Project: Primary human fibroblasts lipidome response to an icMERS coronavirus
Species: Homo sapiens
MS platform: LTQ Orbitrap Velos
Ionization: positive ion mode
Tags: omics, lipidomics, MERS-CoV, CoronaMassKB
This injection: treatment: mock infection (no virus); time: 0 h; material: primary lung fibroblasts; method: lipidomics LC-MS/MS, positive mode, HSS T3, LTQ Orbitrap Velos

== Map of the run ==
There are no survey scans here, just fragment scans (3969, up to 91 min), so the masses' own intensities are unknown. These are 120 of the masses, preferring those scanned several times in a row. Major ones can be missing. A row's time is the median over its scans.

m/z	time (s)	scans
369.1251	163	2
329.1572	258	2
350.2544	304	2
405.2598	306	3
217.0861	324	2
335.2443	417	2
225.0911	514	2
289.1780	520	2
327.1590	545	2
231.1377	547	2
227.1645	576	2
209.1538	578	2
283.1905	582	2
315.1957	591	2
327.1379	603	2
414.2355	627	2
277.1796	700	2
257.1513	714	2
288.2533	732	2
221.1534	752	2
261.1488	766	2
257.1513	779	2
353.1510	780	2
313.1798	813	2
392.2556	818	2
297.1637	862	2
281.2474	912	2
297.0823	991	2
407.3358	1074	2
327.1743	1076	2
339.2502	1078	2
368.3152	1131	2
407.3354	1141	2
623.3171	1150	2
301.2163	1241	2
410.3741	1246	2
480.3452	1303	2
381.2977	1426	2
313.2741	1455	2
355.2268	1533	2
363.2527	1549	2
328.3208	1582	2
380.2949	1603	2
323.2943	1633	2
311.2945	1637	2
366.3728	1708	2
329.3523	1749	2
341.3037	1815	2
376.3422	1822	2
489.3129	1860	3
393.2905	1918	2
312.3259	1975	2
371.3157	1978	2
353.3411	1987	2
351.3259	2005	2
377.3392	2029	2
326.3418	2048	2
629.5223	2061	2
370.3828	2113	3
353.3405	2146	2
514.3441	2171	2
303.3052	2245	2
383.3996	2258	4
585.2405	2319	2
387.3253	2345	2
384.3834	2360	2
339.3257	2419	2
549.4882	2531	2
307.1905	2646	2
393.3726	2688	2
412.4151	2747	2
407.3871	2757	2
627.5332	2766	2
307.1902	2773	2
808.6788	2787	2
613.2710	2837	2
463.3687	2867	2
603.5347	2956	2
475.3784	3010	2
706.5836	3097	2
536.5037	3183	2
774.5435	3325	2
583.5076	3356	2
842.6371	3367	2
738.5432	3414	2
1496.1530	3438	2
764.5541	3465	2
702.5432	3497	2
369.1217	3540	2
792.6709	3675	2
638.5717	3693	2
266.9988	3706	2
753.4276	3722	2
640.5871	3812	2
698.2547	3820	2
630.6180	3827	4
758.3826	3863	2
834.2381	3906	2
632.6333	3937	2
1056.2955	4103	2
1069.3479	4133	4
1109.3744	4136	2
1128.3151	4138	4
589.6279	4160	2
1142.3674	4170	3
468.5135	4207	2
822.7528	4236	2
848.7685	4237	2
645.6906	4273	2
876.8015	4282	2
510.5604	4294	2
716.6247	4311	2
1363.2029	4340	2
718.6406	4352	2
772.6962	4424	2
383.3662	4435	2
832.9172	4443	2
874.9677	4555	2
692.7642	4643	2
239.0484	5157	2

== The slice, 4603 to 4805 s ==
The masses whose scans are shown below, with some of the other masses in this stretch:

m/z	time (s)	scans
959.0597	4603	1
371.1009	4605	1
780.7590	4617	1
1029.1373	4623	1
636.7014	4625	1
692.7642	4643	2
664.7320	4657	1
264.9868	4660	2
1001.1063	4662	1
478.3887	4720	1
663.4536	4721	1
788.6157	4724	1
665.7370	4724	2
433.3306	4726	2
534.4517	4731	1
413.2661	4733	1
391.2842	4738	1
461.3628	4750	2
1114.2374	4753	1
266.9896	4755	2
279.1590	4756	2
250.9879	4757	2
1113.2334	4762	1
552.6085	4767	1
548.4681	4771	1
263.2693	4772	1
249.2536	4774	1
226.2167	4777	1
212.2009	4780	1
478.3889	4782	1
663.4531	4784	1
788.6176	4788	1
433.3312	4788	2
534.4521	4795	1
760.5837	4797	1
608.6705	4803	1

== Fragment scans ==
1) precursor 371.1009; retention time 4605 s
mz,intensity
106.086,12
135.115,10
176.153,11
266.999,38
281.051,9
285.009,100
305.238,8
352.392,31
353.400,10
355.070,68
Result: Likely siloxane background ion.

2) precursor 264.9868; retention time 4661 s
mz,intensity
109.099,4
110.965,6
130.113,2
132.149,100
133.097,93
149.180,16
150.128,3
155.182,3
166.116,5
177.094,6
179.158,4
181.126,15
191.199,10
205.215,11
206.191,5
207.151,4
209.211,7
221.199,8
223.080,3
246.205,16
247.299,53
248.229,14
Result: Not annotated.

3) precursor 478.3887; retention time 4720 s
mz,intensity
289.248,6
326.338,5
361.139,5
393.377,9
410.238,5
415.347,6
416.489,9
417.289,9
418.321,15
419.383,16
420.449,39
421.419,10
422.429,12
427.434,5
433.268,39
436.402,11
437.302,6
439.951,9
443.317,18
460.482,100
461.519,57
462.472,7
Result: Ion formula probably C29H52NO4+. Some main peaks are unassigned, so the spectrum may be mixed.

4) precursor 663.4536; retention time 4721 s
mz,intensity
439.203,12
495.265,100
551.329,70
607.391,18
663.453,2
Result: [M+H]+ of C42H63O4P, probably Tris(2,4-di-tert-butylphenyl)phosphate, CC(C)(C)c1ccc(OP(=O)(Oc2ccc(C(C)(C)C)cc2C(C)(C)C)Oc2ccc(C(C)(C)C)cc2C(C)(C)C)c(C(C)(C)C)c1.
Peaks:
m/z 439.203 C26H32O4P+
m/z 495.265 C30H40O4P+ (loss of C12H24)
m/z 551.329 C34H48O4P+ (loss of C8H16)
m/z 607.391 C38H56O4P+ (loss of C4H8)
m/z 663.453 C42H64O4P+ (precursor)
Candidates for C42H63O4P [M+H]+, with the chance of each:
Tris(2,4-di-tert-butylphenyl)phosphate, CC(C)(C)c1ccc(OP(=O)(Oc2ccc(C(C)(C)C)cc2C(C)(C)C)Oc2ccc(C(C)(C)C)cc2C(C)(C)C)c(C(C)(C)C)c1 80%
tris(3,5-ditert-butylphenyl) phosphate, CC(C)(C)c1cc(OP(=O)(Oc2cc(C(C)(C)C)cc(C(C)(C)C)c2)Oc2cc(C(C)(C)C)cc(C(C)(C)C)c2)cc(C(C)(C)C)c1 4%
something else 16%

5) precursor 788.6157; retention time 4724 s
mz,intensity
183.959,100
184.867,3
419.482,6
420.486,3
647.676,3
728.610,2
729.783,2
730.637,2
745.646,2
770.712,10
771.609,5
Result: Ion formula probably C44H87NO8P+. This scan alone may not settle the call. Some main peaks are unassigned, so the spectrum may be mixed.

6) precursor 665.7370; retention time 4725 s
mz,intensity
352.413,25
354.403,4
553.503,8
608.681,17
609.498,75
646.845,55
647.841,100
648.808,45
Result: Likely inorganic or metal-containing ion. This scan alone may not settle the call.

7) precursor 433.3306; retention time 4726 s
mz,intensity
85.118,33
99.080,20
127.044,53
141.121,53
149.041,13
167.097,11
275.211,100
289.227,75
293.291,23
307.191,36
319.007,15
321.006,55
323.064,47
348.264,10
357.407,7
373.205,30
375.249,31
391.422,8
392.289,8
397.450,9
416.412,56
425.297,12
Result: Composition C27H45O4+; not identified further. This scan alone may not settle the call. Some main peaks are unassigned, so the spectrum may be mixed.

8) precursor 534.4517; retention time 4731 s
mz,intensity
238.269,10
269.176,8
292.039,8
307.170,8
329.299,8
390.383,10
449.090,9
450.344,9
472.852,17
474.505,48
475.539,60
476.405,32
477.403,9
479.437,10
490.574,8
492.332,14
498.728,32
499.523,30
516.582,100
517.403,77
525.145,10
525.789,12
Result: Ion formula probably C33H60NO4+. This scan alone may not settle the call.

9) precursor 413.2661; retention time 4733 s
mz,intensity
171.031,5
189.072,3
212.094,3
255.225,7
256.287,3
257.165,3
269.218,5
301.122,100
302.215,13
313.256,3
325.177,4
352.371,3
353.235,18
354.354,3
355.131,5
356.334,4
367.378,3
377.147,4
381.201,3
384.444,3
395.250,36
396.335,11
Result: Ion formula probably C24H38NaO4+. This scan alone may not settle the call.

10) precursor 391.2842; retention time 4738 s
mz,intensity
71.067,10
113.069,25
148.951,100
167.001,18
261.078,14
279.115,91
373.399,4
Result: Ion formula probably C24H39O4+. Another ion of the same compound would help confirm this. Some main peaks are unassigned, so the spectrum may be mixed.

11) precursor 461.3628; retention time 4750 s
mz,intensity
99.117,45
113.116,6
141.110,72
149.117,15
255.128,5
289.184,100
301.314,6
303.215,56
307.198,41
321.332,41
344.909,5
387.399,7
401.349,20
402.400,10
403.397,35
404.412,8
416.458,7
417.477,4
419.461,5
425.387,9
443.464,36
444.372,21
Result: Composition C29H49O4+; not identified further. This scan alone may not settle the call. Some main peaks are unassigned, so the spectrum may be mixed.

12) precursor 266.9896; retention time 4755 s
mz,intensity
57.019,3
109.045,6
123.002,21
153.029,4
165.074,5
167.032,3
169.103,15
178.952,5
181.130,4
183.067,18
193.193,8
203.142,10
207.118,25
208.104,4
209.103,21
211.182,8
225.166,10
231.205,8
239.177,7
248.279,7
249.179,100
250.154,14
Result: Likely inorganic or metal-containing ion. This scan alone may not settle the call.

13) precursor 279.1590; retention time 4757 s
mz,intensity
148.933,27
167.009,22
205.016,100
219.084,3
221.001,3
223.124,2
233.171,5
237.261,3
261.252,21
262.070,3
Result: Composition C16H23O4+; not identified further. This scan alone may not settle the call. Some main peaks are unassigned, so the spectrum may be mixed.

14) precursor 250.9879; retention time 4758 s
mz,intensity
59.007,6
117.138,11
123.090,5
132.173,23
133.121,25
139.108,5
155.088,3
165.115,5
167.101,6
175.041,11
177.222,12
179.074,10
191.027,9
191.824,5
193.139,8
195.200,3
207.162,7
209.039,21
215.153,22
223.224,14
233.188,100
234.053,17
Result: Likely inorganic or metal-containing ion. This scan alone may not settle the call.

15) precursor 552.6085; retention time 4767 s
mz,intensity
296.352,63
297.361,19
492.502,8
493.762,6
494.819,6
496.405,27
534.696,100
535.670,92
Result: Likely inorganic or metal-containing ion.

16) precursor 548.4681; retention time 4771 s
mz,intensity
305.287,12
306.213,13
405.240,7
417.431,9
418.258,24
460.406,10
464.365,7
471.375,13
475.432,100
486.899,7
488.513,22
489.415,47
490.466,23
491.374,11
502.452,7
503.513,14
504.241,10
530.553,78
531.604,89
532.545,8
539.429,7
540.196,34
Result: Ion formula probably C34H62NO4+. This scan alone may not settle the call. Some main peaks are unassigned, so the spectrum may be mixed.

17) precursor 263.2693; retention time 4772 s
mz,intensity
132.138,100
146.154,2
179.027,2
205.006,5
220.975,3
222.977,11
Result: Ion formula probably C14H35N2O2+.
Peaks:
m/z 132.138 C7H18NO+ (loss of C7H17NO)

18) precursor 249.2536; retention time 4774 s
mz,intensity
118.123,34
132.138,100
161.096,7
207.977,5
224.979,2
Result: Small ions: 132.138 C7H18NO+, 118.123 C6H16NO+.

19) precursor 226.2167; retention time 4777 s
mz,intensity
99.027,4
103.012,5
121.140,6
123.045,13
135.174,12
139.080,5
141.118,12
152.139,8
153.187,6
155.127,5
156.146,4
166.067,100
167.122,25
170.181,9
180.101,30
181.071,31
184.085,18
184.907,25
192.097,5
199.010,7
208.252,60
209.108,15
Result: Ion formula probably C14H28NO+. This scan alone may not settle the call. Some main peaks are unassigned, so the spectrum may be mixed.

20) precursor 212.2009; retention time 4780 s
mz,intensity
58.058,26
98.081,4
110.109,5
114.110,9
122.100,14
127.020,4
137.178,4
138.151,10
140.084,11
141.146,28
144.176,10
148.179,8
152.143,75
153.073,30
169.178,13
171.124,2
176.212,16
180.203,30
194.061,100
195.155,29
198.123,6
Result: Ion formula probably C13H26NO+. Some main peaks are unassigned, so the spectrum may be mixed.

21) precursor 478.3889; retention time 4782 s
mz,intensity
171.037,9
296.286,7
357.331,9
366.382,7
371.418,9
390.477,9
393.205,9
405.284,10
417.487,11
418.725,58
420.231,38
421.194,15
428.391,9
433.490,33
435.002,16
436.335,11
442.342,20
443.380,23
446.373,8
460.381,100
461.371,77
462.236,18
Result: Ion formula probably C29H52NO4+. Some main peaks are unassigned, so the spectrum may be mixed.

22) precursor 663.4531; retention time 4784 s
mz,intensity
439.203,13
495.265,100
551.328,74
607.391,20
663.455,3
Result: [M+H]+ of C42H63O4P, probably Tris(2,4-di-tert-butylphenyl)phosphate, CC(C)(C)c1ccc(OP(=O)(Oc2ccc(C(C)(C)C)cc2C(C)(C)C)Oc2ccc(C(C)(C)C)cc2C(C)(C)C)c(C(C)(C)C)c1.
Peaks:
m/z 439.203 C26H32O4P+
m/z 495.265 C30H40O4P+ (loss of C12H24)
m/z 551.328 C34H48O4P+ (loss of C8H16)
m/z 607.391 C38H56O4P+ (loss of C4H8)
m/z 663.455 C42H64O4P+ (precursor)
Candidates for C42H63O4P [M+H]+, with the chance of each:
Tris(2,4-di-tert-butylphenyl)phosphate, CC(C)(C)c1ccc(OP(=O)(Oc2ccc(C(C)(C)C)cc2C(C)(C)C)Oc2ccc(C(C)(C)C)cc2C(C)(C)C)c(C(C)(C)C)c1 80%
tris(3,5-ditert-butylphenyl) phosphate, CC(C)(C)c1cc(OP(=O)(Oc2cc(C(C)(C)C)cc(C(C)(C)C)c2)Oc2cc(C(C)(C)C)cc(C(C)(C)C)c2)cc(C(C)(C)C)c1 4%
something else 16%

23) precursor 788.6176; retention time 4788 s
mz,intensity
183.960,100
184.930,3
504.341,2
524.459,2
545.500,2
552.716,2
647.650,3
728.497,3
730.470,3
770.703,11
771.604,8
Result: Ion formula probably C44H87NO8P+. This scan alone may not settle the call. Some main peaks are unassigned, so the spectrum may be mixed.

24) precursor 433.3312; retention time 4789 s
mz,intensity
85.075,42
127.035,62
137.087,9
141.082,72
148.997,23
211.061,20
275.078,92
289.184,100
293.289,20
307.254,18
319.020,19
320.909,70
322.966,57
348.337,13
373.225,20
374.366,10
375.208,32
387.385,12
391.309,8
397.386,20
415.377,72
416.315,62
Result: Ion formula probably C27H45O4+. This scan alone may not settle the call. Some main peaks are unassigned, so the spectrum may be mixed.

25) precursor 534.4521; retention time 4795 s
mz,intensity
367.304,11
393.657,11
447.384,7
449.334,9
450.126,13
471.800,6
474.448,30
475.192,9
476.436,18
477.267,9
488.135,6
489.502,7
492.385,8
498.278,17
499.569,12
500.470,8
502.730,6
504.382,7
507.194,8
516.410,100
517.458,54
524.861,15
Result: Ion formula probably C33H60NO4+. This scan alone may not settle the call.

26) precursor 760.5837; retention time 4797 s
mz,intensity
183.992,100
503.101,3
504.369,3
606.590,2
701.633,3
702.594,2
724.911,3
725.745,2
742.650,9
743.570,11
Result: Ion formula probably C42H83NO8P+. Class: Glycerophospholipids.
Peaks:
m/z 183.992 C7H5O4P+•

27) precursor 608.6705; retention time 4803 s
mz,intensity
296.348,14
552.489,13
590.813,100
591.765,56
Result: Ion formula probably C41H86NO+. This scan alone may not settle the call.

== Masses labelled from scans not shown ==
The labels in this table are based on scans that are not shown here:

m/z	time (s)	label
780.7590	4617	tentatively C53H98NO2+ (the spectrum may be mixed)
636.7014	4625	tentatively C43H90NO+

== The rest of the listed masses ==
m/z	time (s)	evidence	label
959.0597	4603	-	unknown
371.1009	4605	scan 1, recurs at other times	probably a siloxane background ion (perhaps background, or a peak's tail)
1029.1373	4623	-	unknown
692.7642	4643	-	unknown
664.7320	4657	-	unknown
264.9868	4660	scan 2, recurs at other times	unknown (perhaps background, or a peak's tail)
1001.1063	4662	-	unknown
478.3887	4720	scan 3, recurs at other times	tentatively C29H52NO4+ (the spectrum may be mixed) (perhaps background, or a peak's tail)
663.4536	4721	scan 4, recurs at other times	likely Tris(2,4-di-tert-butylphenyl)phosphate, C42H63O4P [M+H]+, usually a lab contaminant (perhaps background, or a peak's tail)
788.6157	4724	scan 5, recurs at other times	tentatively C44H87NO8P+ (the spectrum may be mixed) (perhaps background, or a peak's tail)
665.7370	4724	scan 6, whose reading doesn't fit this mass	unknown
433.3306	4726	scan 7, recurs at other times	probably C27H45O4+ (the spectrum may be mixed) (perhaps background, or a peak's tail)
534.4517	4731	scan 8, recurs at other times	tentatively C33H60NO4+ (perhaps background, or a peak's tail)
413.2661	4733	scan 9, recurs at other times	tentatively C24H38NaO4+ (perhaps background, or a peak's tail)
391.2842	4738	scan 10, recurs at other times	tentatively C24H39O4+ (the spectrum may be mixed) (perhaps background, or a peak's tail)
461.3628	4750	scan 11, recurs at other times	probably C29H49O4+ (the spectrum may be mixed) (perhaps background, or a peak's tail)
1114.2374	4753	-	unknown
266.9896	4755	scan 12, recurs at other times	probably an inorganic or metal-containing ion (perhaps background, or a peak's tail)
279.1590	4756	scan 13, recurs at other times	probably C16H23O4+ (the spectrum may be mixed) (perhaps background, or a peak's tail)
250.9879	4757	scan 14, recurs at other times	probably an inorganic or metal-containing ion (perhaps background, or a peak's tail)
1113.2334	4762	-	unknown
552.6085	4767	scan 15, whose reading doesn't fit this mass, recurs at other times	unknown (perhaps background, or a peak's tail)
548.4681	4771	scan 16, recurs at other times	tentatively C34H62NO4+ (the spectrum may be mixed) (perhaps background, or a peak's tail)
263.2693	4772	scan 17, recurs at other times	tentatively C14H35N2O2+ (perhaps background, or a peak's tail)
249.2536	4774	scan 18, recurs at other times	unknown (perhaps background, or a peak's tail)
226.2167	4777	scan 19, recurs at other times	tentatively C14H28NO+ (the spectrum may be mixed) (perhaps background, or a peak's tail)
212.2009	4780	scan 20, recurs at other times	tentatively C13H26NO+ (the spectrum may be mixed) (perhaps background, or a peak's tail)
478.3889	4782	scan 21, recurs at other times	tentatively C29H52NO4+ (the spectrum may be mixed) (perhaps background, or a peak's tail)
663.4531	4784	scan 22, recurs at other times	likely Tris(2,4-di-tert-butylphenyl)phosphate, C42H63O4P [M+H]+, usually a lab contaminant (perhaps background, or a peak's tail)
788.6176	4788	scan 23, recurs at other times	tentatively C44H87NO8P+ (the spectrum may be mixed) (perhaps background, or a peak's tail)
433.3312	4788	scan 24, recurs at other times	tentatively C27H45O4+ (the spectrum may be mixed) (perhaps background, or a peak's tail)
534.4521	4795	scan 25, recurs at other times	tentatively C33H60NO4+ (perhaps background, or a peak's tail)
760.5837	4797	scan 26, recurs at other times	tentatively C42H83NO8P+ (perhaps background, or a peak's tail)
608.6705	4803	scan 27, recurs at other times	tentatively C41H86NO+ (perhaps background, or a peak's tail)